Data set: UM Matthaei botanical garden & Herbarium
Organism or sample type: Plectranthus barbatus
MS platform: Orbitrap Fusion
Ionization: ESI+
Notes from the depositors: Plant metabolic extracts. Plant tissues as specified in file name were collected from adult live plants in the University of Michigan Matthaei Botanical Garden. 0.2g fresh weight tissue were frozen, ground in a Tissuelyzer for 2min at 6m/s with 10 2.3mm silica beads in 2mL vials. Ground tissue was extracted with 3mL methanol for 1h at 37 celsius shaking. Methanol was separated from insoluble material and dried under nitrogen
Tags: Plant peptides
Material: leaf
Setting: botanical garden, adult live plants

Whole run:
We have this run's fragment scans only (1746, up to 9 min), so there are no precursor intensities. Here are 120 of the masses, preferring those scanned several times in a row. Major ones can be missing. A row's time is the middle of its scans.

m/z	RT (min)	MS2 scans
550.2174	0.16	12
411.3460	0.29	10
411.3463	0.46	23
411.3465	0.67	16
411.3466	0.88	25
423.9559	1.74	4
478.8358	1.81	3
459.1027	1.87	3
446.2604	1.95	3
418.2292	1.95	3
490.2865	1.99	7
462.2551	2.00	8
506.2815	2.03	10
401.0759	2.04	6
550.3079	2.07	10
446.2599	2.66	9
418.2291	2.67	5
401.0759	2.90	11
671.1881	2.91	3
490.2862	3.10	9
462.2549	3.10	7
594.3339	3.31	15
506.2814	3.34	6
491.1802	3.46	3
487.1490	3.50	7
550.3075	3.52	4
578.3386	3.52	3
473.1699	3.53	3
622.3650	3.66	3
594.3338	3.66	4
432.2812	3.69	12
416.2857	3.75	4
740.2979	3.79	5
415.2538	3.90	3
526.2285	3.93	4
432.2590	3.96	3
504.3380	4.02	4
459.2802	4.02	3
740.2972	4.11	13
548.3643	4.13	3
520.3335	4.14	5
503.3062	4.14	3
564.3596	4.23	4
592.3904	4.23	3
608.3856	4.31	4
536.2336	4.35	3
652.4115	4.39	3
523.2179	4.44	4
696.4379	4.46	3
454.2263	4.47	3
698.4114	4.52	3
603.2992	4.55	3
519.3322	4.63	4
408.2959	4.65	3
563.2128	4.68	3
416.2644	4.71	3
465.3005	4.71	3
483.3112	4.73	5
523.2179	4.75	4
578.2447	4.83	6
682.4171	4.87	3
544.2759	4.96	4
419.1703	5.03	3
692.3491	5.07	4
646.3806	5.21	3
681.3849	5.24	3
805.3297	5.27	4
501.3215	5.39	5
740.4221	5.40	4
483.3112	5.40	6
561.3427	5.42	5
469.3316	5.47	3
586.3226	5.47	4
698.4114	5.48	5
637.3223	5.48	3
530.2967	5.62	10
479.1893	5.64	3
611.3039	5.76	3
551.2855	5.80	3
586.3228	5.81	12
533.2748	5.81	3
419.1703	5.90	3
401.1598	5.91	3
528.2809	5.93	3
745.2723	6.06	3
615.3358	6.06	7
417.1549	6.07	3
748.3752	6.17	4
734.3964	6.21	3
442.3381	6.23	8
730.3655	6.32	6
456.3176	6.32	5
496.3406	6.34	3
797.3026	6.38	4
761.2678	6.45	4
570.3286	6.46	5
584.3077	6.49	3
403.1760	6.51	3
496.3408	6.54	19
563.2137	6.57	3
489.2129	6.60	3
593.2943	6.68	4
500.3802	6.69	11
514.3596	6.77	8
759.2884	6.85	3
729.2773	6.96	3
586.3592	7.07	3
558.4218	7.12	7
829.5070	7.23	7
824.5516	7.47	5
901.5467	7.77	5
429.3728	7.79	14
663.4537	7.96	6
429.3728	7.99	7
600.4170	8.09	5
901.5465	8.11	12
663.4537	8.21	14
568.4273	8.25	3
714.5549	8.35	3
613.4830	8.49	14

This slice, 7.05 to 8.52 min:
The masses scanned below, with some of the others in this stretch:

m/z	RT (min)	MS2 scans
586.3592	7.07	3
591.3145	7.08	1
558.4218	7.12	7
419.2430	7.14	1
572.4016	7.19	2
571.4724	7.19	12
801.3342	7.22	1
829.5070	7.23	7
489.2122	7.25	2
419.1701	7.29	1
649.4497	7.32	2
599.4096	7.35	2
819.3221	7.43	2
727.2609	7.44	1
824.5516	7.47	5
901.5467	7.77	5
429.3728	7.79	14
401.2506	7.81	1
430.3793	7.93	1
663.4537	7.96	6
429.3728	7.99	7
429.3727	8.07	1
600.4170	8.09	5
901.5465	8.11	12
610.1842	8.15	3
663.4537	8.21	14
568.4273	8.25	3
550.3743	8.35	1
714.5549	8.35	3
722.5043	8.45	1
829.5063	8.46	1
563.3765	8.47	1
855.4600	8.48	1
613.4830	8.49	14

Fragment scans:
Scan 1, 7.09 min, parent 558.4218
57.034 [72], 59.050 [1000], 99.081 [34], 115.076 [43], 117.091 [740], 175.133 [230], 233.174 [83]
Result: Best structure, with high confidence: PPG (9), CC(O)COC(C)COC(C)COC(C)COC(C)COC(C)COC(C)COC(C)COC(C)CO (C27H56O10, [M+NH4]+).
Candidates for C27H56O10 [M+NH4]+, with the chance of each:
- 0.97 PPG (9), CC(O)COC(C)COC(C)COC(C)COC(C)COC(C)COC(C)COC(C)COC(C)CO
- 0.03 not listed
Peak assignments:
- 57.034 = C3H5O+
- 59.050 = C3H7O+
- 115.076 = C6H11O2+
- 117.091 = C6H13O2+
- 175.133 = C9H19O3+

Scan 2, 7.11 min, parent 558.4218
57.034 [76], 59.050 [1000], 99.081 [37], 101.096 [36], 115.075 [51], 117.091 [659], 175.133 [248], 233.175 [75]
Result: Best structure, with high confidence: PPG (9), CC(O)COC(C)COC(C)COC(C)COC(C)COC(C)COC(C)COC(C)COC(C)CO (C27H56O10, [M+NH4]+). Class: Organooxygen compounds.
Candidates for C27H56O10 [M+NH4]+, with the chance of each:
- 0.96 PPG (9), CC(O)COC(C)COC(C)COC(C)COC(C)COC(C)COC(C)COC(C)COC(C)CO
- 0.04 not listed
Peak assignments:
- 57.034 = C3H5O+
- 59.050 = C3H7O+
- 115.075 = C6H11O2+
- 117.091 = C6H13O2+
- 175.133 = C9H19O3+
- 233.175 = C12H25O4+

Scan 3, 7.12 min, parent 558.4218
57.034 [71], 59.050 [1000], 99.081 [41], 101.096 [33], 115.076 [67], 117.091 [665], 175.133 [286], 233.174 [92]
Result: Best structure, with high confidence: PPG (9), CC(O)COC(C)COC(C)COC(C)COC(C)COC(C)COC(C)COC(C)COC(C)CO (C27H56O10, [M+NH4]+).
Candidates for C27H56O10 [M+NH4]+, with the chance of each:
- 0.97 PPG (9), CC(O)COC(C)COC(C)COC(C)COC(C)COC(C)COC(C)COC(C)COC(C)CO
- 0.03 not listed
Peak assignments:
- 57.034 = C3H5O+
- 59.050 = C3H7O+
- 99.081 = C6H11O+
- 115.076 = C6H11O2+
- 117.091 = C6H13O2+
- 175.133 = C9H19O3+
- 233.174 = C12H25O4+

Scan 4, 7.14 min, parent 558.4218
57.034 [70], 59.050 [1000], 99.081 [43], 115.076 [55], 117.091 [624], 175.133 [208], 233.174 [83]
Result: Best structure, with high confidence: PPG (9), CC(O)COC(C)COC(C)COC(C)COC(C)COC(C)COC(C)COC(C)COC(C)CO (C27H56O10, [M+NH4]+).
Candidates for C27H56O10 [M+NH4]+, with the chance of each:
- 0.97 PPG (9), CC(O)COC(C)COC(C)COC(C)COC(C)COC(C)COC(C)COC(C)COC(C)CO
- 0.03 not listed
Peak assignments:
- 57.034 = C3H5O+
- 59.050 = C3H7O+
- 99.081 = C6H11O+
- 115.076 = C6H11O2+
- 117.091 = C6H13O2+
- 175.133 = C9H19O3+
- 233.174 = C12H25O4+

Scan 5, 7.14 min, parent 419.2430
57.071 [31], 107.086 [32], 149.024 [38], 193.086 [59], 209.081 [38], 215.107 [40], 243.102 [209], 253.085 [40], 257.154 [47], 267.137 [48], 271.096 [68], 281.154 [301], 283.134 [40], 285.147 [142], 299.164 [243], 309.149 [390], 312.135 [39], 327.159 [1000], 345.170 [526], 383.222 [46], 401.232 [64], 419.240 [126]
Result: Ion C24H35O6+, likely [M+H]+ of C24H34O6; structure open. Much of the strong signal is not assigned to this ion.

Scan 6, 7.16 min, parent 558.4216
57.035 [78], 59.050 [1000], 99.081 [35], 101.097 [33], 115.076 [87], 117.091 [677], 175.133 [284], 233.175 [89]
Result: Best structure, with high confidence: PPG (9), CC(O)COC(C)COC(C)COC(C)COC(C)COC(C)COC(C)COC(C)COC(C)CO (C27H56O10, [M+NH4]+).
Candidates for C27H56O10 [M+NH4]+, with the chance of each:
- 0.97 PPG (9), CC(O)COC(C)COC(C)COC(C)COC(C)COC(C)COC(C)COC(C)COC(C)CO
- 0.03 not listed
Peak assignments:
- 57.035 = C3H5O+
- 59.050 = C3H7O+
- 115.076 = C6H11O2+
- 117.091 = C6H13O2+
- 175.133 = C9H19O3+
- 233.175 = C12H25O4+

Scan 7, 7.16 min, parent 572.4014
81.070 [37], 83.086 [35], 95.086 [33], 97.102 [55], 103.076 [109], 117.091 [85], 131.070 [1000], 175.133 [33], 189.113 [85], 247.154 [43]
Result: Ion C27H58NO11+, likely [M+NH4]+ of C27H54O11; structure open.
Candidates for C27H54O11 [M+NH4]+, with the chance of each:
- 0.12 CC(O)COC(C)COC(C)COC(C)COC(C)COC(C)COC(C)COC(C)COC(C)C(=O)O (in silico)
- 0.05 CC(O)COC(C)COC(C)COC(C)COC(C)COC(C)COC(C)COC(C)COCCC(=O)O
- 0.05 CC(O)COC(C)COC(C)COC(C)C(=O)OC(C)COC(C)COC(C)COC(C)COC(C)CO
- 0.78 not listed
Peak assignments:
- 97.102 = C7H13+
- 103.076 = C5H11O2+
- 117.091 = C6H13O2+
- 131.070 = C6H11O3+
- 189.113 = C9H17O4+
- 247.154 = C12H23O5+

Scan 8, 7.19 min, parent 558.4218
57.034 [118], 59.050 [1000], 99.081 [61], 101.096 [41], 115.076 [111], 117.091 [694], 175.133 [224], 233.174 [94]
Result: Best structure, with high confidence: PPG (9), CC(O)COC(C)COC(C)COC(C)COC(C)COC(C)COC(C)COC(C)COC(C)CO (C27H56O10, [M+NH4]+).
Candidates for C27H56O10 [M+NH4]+, with the chance of each:
- 0.96 PPG (9), CC(O)COC(C)COC(C)COC(C)COC(C)COC(C)COC(C)COC(C)COC(C)CO
- 0.04 not listed
Peak assignments:
- 57.034 = C3H5O+
- 59.050 = C3H7O+
- 99.081 = C6H11O+
- 101.096 = C6H13O+
- 115.076 = C6H11O2+
- 117.091 = C6H13O2+
- 175.133 = C9H19O3+
- 233.174 = C12H25O4+

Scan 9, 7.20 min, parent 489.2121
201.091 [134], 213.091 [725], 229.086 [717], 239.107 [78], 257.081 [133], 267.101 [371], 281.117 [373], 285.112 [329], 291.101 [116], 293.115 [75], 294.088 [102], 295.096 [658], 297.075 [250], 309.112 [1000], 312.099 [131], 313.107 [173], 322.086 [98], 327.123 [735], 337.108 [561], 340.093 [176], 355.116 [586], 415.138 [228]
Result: Composition C26H33O9+; not identified further.
Peak assignments:
- 201.091 = C13H13O2+
- 213.091 = C14H13O2+
- 229.086 = C14H13O3+
- 239.107 = C16H15O2+
- 257.081 = C15H13O4+
- 267.101 = C17H15O3+
- 281.117 = C18H17O3+
- 285.112 = C17H17O4+
- 295.096 = C18H15O4+
- 309.112 = C19H17O4+
- 312.099 = C18H16O5+•
- 313.107 = C18H17O5+
- 327.123 = C19H19O5+
- 340.093 = C19H16O6+•
- 415.138 = C22H23O8+

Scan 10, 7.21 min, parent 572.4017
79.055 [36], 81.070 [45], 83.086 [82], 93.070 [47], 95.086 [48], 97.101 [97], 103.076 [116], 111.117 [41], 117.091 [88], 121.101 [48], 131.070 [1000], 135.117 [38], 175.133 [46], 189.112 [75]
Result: Ion C27H58NO11+, likely [M+NH4]+ of C27H54O11; structure open.
Candidates for C27H54O11 [M+NH4]+, with the chance of each:
- 0.12 CC(O)COC(C)COC(C)COC(C)COC(C)COC(C)COC(C)COC(C)COC(C)C(=O)O (in silico)
- 0.05 CC(O)COC(C)COC(C)COC(C)COC(C)COC(C)COC(C)COC(C)COCCC(=O)O
- 0.05 CC(O)COC(C)COC(C)COC(C)C(=O)OC(C)COC(C)COC(C)COC(C)COC(C)CO
- 0.78 not listed
Peak assignments:
- 81.070 = C6H9+
- 83.086 = C6H11+
- 93.070 = C7H9+
- 95.086 = C7H11+
- 97.101 = C7H13+
- 103.076 = C5H11O2+
- 111.117 = C8H15+
- 117.091 = C6H13O2+
- 121.101 = C9H13+
- 131.070 = C6H11O3+
- 175.133 = C9H19O3+
- 189.112 = C9H17O4+

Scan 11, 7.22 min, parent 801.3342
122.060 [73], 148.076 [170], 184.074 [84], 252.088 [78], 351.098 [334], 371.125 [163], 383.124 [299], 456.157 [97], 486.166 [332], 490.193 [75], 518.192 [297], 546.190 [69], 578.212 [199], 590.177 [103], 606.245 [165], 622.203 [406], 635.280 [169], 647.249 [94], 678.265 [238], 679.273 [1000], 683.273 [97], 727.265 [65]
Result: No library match. Formula: undetermined. Low-mass fragments fit 122.060 C7H8NO+.

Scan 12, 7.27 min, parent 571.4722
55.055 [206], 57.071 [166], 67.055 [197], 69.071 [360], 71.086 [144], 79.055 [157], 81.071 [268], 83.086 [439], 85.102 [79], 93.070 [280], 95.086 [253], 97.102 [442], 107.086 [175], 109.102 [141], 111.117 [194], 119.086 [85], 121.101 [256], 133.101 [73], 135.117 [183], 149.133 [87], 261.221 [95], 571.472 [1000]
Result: Composition C37H63O4+; not identified further. Class: Glycerolipids.
Peak assignments:
- 55.055 = C4H7+
- 57.071 = C4H9+
- 67.055 = C5H7+
- 69.071 = C5H9+
- 71.086 = C5H11+
- 79.055 = C6H7+
- 81.071 = C6H9+
- 83.086 = C6H11+
- 85.102 = C6H13+
- 93.070 = C7H9+
- 95.086 = C7H11+
- 97.102 = C7H13+
- 107.086 = C8H11+
- 109.102 = C8H13+
- 111.117 = C8H15+
- 119.086 = C9H11+
- 121.101 = C9H13+
- 133.101 = C10H13+
- 135.117 = C10H15+
- 149.133 = C11H17+
- 261.221 = C18H29O+
- 571.472 = precursor

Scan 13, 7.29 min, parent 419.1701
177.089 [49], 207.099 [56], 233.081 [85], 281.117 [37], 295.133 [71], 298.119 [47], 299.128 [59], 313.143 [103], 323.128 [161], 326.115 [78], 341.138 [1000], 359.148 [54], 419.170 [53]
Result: Ion C22H27O8+, likely [M+H]+ of C22H26O8; structure open.
Peak assignments:
- 233.081 = C13H13O4+
- 295.133 = C19H19O3+
- 299.128 = C18H19O4+
- 313.143 = C19H21O4+
- 323.128 = C20H19O4+
- 341.138 = C20H21O5+
- 359.148 = C20H23O6+
- 419.170 = precursor

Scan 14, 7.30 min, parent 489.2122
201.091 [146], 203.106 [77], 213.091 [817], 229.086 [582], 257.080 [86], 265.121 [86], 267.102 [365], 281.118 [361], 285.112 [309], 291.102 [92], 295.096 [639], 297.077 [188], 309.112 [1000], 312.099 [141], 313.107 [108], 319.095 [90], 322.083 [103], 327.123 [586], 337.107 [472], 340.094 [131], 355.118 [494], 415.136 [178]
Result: Composition C26H33O9+; not identified further.
Peak assignments:
- 201.091 = C13H13O2+
- 203.106 = C13H15O2+
- 213.091 = C14H13O2+
- 229.086 = C14H13O3+
- 257.080 = C15H13O4+
- 267.102 = C17H15O3+
- 281.118 = C18H17O3+
- 285.112 = C17H17O4+
- 295.096 = C18H15O4+
- 297.077 = C17H13O5+
- 309.112 = C19H17O4+
- 312.099 = C18H16O5+•
- 313.107 = C18H17O5+
- 327.123 = C19H19O5+
- 340.094 = C19H16O6+•
- 355.118 = C20H19O6+

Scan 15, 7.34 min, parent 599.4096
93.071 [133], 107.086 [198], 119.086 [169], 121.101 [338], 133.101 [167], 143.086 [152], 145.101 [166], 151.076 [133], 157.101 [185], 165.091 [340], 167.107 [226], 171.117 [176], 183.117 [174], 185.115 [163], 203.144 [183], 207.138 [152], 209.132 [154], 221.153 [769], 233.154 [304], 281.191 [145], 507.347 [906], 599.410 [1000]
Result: Composition C40H55O4+; not identified further.
Peak assignments:
- 93.071 = C7H9+
- 107.086 = C8H11+
- 119.086 = C9H11+
- 121.101 = C9H13+
- 133.101 = C10H13+
- 143.086 = C11H11+
- 145.101 = C11H13+
- 151.076 = C9H11O2+
- 157.101 = C12H13+
- 165.091 = C10H13O2+
- 167.107 = C10H15O2+
- 171.117 = C13H15+
- 183.117 = C14H15+
- 203.144 = C14H19O+
- 207.138 = C13H19O2+
- 209.132 = C16H17+
- 221.153 = C14H21O2+
- 233.154 = C15H21O2+
- 281.191 = C20H25O+
- 507.347 = C33H47O4+
- 599.410 = precursor

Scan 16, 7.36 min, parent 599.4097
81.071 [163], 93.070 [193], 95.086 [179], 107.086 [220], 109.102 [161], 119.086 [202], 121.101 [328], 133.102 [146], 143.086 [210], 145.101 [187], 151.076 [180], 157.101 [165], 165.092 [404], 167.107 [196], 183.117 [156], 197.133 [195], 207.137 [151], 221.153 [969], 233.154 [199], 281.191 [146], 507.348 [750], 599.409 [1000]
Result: Composition C40H55O4+; not identified further.
Peak assignments:
- 81.071 = C6H9+
- 93.070 = C7H9+
- 95.086 = C7H11+
- 107.086 = C8H11+
- 109.102 = C8H13+
- 119.086 = C9H11+
- 121.101 = C9H13+
- 133.102 = C10H13+
- 143.086 = C11H11+
- 145.101 = C11H13+
- 151.076 = C9H11O2+
- 157.101 = C12H13+
- 165.092 = C10H13O2+
- 167.107 = C10H15O2+
- 183.117 = C14H15+
- 197.133 = C15H17+
- 207.137 = C13H19O2+
- 221.153 = C14H21O2+
- 233.154 = C15H21O2+
- 281.191 = C20H25O+
- 507.348 = C33H47O4+
- 599.409 = precursor

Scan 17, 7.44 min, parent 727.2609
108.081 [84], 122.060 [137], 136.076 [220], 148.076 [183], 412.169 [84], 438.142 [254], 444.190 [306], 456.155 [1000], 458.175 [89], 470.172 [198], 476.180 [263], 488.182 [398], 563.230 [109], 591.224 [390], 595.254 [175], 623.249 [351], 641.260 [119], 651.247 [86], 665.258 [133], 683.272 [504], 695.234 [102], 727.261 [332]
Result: Ion C38H39N4O11+, likely [M+H]+ of C38H38N4O11; structure open.
Candidates for C38H38N4O11 [M+H]+, with the chance of each:
- 0.18 C#CC1=C(C)C(=CC2=NC(=C3c4[nH]c(Cc5[nH]c(C=O)c(C)c5CCOC(=O)CC(=O)O)c(C)c4C(=O)C3C(=O)OC)C(CCC(=O)O)C2C)NC1=O (in silico)
- 0.82 not listed
Peak assignments:
- 108.081 = C7H10N+
- 122.060 = C7H8NO+
- 136.076 = C8H10NO+
- 148.076 = C9H10NO+
- 412.169 = C30H22NO+
- 444.190 = C23H28N2O7+•
- 456.155 = C26H22N3O5+
- 458.175 = C31H24NO3+
- 470.172 = C27H24N3O5+
- 476.180 = C23H28N2O9+•
- 488.182 = C27H26N3O6+
- 641.260 = C35H37N4O8+
- 651.247 = C36H35N4O8+
- 683.272 = C37H39N4O9+
- 695.234 = C37H35N4O10+
- 727.261 = precursor

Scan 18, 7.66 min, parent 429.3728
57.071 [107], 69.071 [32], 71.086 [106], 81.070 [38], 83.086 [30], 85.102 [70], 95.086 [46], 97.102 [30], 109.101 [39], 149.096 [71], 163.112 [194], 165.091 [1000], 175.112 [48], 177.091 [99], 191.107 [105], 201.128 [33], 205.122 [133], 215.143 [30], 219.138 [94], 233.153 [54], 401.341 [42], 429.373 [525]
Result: Composition C29H49O2+; not identified further. Class: Prenol lipids.
Peak assignments:
- 57.071 = C4H9+
- 71.086 = C5H11+
- 85.102 = C6H13+
- 95.086 = C7H11+
- 149.096 = C10H13O+
- 163.112 = C11H15O+
- 165.091 = C10H13O2+
- 175.112 = C12H15O+
- 177.091 = C11H13O2+
- 191.107 = C12H15O2+
- 205.122 = C13H17O2+
- 219.138 = C14H19O2+
- 233.153 = C15H21O2+
- 401.341 = C27H45O2+
- 429.373 = precursor

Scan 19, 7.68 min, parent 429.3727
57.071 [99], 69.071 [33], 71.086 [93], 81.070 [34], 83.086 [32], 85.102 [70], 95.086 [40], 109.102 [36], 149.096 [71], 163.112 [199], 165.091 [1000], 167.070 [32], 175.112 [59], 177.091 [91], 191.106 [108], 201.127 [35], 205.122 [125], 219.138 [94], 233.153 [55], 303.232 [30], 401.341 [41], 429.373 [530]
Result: Composition C29H49O2+; not identified further.
Peak assignments:
- 57.071 = C4H9+
- 71.086 = C5H11+
- 85.102 = C6H13+
- 149.096 = C10H13O+
- 163.112 = C11H15O+
- 165.091 = C10H13O2+
- 175.112 = C12H15O+
- 177.091 = C11H13O2+
- 191.106 = C12H15O2+
- 205.122 = C13H17O2+
- 219.138 = C14H19O2+
- 233.153 = C15H21O2+
- 401.341 = C27H45O2+
- 429.373 = precursor

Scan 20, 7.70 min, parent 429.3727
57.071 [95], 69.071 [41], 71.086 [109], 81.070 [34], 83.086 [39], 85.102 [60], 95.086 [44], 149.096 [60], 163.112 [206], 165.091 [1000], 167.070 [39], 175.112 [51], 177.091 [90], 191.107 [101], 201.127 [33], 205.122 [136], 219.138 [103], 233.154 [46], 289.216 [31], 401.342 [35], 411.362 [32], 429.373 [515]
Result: Composition C29H49O2+; not identified further.
Peak assignments:
- 57.071 = C4H9+
- 69.071 = C5H9+
- 71.086 = C5H11+
- 85.102 = C6H13+
- 95.086 = C7H11+
- 149.096 = C10H13O+
- 163.112 = C11H15O+
- 165.091 = C10H13O2+
- 175.112 = C12H15O+
- 177.091 = C11H13O2+
- 191.107 = C12H15O2+
- 205.122 = C13H17O2+
- 219.138 = C14H19O2+
- 233.154 = C15H21O2+
- 429.373 = precursor

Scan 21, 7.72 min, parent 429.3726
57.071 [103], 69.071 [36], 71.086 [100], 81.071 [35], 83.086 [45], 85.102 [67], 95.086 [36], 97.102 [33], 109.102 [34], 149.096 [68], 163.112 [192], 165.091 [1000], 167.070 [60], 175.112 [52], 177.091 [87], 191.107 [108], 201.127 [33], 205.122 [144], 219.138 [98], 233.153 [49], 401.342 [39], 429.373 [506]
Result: Composition C29H49O2+; not identified further.
Peak assignments:
- 57.071 = C4H9+
- 71.086 = C5H11+
- 83.086 = C6H11+
- 85.102 = C6H13+
- 149.096 = C10H13O+
- 163.112 = C11H15O+
- 165.091 = C10H13O2+
- 175.112 = C12H15O+
- 177.091 = C11H13O2+
- 191.107 = C12H15O2+
- 205.122 = C13H17O2+
- 219.138 = C14H19O2+
- 233.153 = C15H21O2+
- 429.373 = precursor

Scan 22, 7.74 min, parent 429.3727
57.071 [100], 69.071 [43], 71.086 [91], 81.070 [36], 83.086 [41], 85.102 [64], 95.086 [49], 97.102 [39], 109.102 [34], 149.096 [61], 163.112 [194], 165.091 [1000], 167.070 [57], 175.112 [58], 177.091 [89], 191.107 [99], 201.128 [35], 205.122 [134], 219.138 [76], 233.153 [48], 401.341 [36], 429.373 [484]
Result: Composition C29H49O2+; not identified further. Class: Prenol lipids.
Peak assignments:
- 57.071 = C4H9+
- 69.071 = C5H9+
- 71.086 = C5H11+
- 83.086 = C6H11+
- 85.102 = C6H13+
- 95.086 = C7H11+
- 149.096 = C10H13O+
- 163.112 = C11H15O+
- 165.091 = C10H13O2+
- 175.112 = C12H15O+
- 177.091 = C11H13O2+
- 191.107 = C12H15O2+
- 205.122 = C13H17O2+
- 219.138 = C14H19O2+
- 233.153 = C15H21O2+
- 429.373 = precursor

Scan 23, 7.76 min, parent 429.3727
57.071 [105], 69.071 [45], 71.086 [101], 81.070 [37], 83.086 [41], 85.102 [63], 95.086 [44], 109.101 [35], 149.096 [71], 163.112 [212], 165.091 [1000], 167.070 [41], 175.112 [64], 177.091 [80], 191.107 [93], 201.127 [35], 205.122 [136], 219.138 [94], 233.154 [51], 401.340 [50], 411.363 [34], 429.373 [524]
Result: Composition C29H49O2+; not identified further.
Peak assignments:
- 57.071 = C4H9+
- 69.071 = C5H9+
- 71.086 = C5H11+
- 83.086 = C6H11+
- 85.102 = C6H13+
- 95.086 = C7H11+
- 149.096 = C10H13O+
- 163.112 = C11H15O+
- 165.091 = C10H13O2+
- 175.112 = C12H15O+
- 177.091 = C11H13O2+
- 191.107 = C12H15O2+
- 205.122 = C13H17O2+
- 219.138 = C14H19O2+
- 233.154 = C15H21O2+
- 429.373 = precursor

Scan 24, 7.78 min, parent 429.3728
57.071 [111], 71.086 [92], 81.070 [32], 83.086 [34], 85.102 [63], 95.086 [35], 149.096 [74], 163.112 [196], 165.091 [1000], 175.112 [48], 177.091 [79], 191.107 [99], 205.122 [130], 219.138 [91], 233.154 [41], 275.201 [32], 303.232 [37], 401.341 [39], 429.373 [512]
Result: Composition C29H49O2+; not identified further.
Peak assignments:
- 57.071 = C4H9+
- 71.086 = C5H11+
- 85.102 = C6H13+
- 149.096 = C10H13O+
- 163.112 = C11H15O+
- 165.091 = C10H13O2+
- 175.112 = C12H15O+
- 177.091 = C11H13O2+
- 191.107 = C12H15O2+
- 205.122 = C13H17O2+
- 219.138 = C14H19O2+
- 233.154 = C15H21O2+
- 429.373 = precursor

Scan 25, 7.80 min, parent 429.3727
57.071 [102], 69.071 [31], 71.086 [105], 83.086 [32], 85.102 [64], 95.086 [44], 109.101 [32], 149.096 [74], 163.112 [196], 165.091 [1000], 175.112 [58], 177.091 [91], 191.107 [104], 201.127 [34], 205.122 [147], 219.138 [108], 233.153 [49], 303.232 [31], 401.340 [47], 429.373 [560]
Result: Composition C29H49O2+; not identified further.
Peak assignments:
- 57.071 = C4H9+
- 71.086 = C5H11+
- 85.102 = C6H13+
- 95.086 = C7H11+
- 149.096 = C10H13O+
- 163.112 = C11H15O+
- 165.091 = C10H13O2+
- 175.112 = C12H15O+
- 177.091 = C11H13O2+
- 191.107 = C12H15O2+
- 205.122 = C13H17O2+
- 219.138 = C14H19O2+
- 233.153 = C15H21O2+
- 401.340 = C27H45O2+
- 429.373 = precursor

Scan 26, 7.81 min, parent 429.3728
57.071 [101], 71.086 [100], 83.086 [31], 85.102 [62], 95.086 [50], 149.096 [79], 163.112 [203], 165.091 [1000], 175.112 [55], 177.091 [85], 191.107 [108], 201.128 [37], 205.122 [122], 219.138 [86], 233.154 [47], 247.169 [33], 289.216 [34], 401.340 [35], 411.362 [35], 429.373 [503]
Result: Composition C29H49O2+; not identified further. Class: Prenol lipids.
Peak assignments:
- 57.071 = C4H9+
- 71.086 = C5H11+
- 85.102 = C6H13+
- 95.086 = C7H11+
- 149.096 = C10H13O+
- 163.112 = C11H15O+
- 165.091 = C10H13O2+
- 175.112 = C12H15O+
- 177.091 = C11H13O2+
- 191.107 = C12H15O2+
- 205.122 = C13H17O2+
- 219.138 = C14H19O2+
- 233.154 = C15H21O2+
- 429.373 = precursor

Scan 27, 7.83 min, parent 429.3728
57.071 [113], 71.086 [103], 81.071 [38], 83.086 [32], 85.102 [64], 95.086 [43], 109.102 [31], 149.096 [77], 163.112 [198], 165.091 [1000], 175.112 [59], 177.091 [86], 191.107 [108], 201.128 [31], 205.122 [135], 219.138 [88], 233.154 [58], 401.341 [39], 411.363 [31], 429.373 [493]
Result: Composition C29H49O2+; not identified further. Class: Prenol lipids.
Peak assignments:
- 57.071 = C4H9+
- 71.086 = C5H11+
- 85.102 = C6H13+
- 95.086 = C7H11+
- 149.096 = C10H13O+
- 163.112 = C11H15O+
- 165.091 = C10H13O2+
- 175.112 = C12H15O+
- 177.091 = C11H13O2+
- 191.107 = C12H15O2+
- 205.122 = C13H17O2+
- 219.138 = C14H19O2+
- 233.154 = C15H21O2+
- 429.373 = precursor

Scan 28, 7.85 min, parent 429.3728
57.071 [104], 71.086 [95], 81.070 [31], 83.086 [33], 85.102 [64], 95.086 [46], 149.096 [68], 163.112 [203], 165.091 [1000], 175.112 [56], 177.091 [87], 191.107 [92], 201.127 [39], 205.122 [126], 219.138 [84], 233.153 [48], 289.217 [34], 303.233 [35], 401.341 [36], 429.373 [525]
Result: Composition C29H49O2+; not identified further.
Peak assignments:
- 57.071 = C4H9+
- 71.086 = C5H11+
- 85.102 = C6H13+
- 95.086 = C7H11+
- 149.096 = C10H13O+
- 163.112 = C11H15O+
- 165.091 = C10H13O2+
- 175.112 = C12H15O+
- 177.091 = C11H13O2+
- 191.107 = C12H15O2+
- 205.122 = C13H17O2+
- 219.138 = C14H19O2+
- 233.153 = C15H21O2+
- 429.373 = precursor

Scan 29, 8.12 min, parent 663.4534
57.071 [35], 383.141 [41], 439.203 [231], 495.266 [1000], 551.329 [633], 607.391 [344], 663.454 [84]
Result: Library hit: Tris(2,4-di-tert-butylphenyl)phosphate; C42H63O4P; [M+H]+; CC(C)(C)c1ccc(OP(=O)(Oc2ccc(C(C)(C)C)cc2C(C)(C)C)Oc2ccc(C(C)(C)C)cc2C(C)(C)C)c(C(C)(C)C)c1.
Peak assignments:
- 383.141 = C22H24O4P+
- 439.203 = C26H32O4P+
- 495.266 = C30H40O4P+
- 551.329 = C34H48O4P+
- 607.391 = C38H56O4P+
- 663.454 = precursor

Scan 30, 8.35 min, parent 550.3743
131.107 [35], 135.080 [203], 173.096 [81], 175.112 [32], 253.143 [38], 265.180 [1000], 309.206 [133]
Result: Composition C31H52NO7+; not identified further.
Peak assignments:
- 135.080 = C9H11O+
- 173.096 = C12H13O+
- 265.180 = C16H25O3+
- 309.206 = C18H29O4+

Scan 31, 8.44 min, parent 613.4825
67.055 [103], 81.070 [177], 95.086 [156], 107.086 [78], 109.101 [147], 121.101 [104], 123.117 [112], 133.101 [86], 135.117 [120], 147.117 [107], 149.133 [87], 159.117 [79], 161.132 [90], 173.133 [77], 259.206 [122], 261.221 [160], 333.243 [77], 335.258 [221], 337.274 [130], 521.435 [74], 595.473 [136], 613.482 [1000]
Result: Composition C39H65O5+; not identified further. Class: Glycerolipids.
Peak assignments:
- 67.055 = C5H7+
- 81.070 = C6H9+
- 95.086 = C7H11+
- 107.086 = C8H11+
- 109.101 = C8H13+
- 121.101 = C9H13+
- 123.117 = C9H15+
- 133.101 = C10H13+
- 135.117 = C10H15+
- 147.117 = C11H15+
- 149.133 = C11H17+
- 159.117 = C12H15+
- 161.132 = C12H17+
- 173.133 = C13H17+
- 259.206 = C18H27O+
- 261.221 = C18H29O+
- 333.243 = C21H33O3+
- 335.258 = C21H35O3+
- 337.274 = C21H37O3+
- 521.435 = C36H57O2+
- 595.473 = C39H63O4+
- 613.482 = precursor

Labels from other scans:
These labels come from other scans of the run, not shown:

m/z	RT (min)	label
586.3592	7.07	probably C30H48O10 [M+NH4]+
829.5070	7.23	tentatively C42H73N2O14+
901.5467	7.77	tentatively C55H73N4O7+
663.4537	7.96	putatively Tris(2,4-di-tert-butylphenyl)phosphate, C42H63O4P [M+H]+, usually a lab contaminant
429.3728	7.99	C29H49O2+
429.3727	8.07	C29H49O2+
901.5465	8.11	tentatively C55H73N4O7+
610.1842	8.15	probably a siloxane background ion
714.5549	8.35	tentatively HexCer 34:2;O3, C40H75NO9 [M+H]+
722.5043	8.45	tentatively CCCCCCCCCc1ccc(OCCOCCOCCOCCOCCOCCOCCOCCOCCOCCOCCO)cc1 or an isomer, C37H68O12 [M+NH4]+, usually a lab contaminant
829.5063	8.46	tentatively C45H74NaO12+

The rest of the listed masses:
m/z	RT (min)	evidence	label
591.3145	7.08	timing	probably [M+Na]+ of the molecule that gives 586.3592 (C30H48O10)
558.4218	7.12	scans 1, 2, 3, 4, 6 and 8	PPG (9), C27H56O10 [M+NH4]+, usually a lab contaminant
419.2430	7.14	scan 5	probably C24H34O6 [M+H]+ (the spectrum may be mixed)
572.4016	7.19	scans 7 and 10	probably C27H54O11 [M+NH4]+
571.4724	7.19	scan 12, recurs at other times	C37H63O4+ (perhaps background, or a peak's tail)
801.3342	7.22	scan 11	no label
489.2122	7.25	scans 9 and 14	C26H33O9+
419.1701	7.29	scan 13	probably C22H26O8 [M+H]+
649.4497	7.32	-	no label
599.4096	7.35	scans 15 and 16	C40H55O4+
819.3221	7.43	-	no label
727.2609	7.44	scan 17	probably C38H38N4O11 [M+H]+
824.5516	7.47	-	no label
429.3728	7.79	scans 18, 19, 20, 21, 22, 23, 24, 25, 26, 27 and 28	C29H49O2+
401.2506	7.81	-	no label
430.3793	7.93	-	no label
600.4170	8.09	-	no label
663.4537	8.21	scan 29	putatively Tris(2,4-di-tert-butylphenyl)phosphate, C42H63O4P [M+H]+, usually a lab contaminant
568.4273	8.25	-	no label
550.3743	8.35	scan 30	C31H52NO7+
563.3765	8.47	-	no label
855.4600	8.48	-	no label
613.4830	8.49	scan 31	C39H65O5+

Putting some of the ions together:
- At 7.07 min, 2 masses probably come from one molecule, C30H48O10: 586.3592 [M+NH4]+ and 591.3145 [M+Na]+.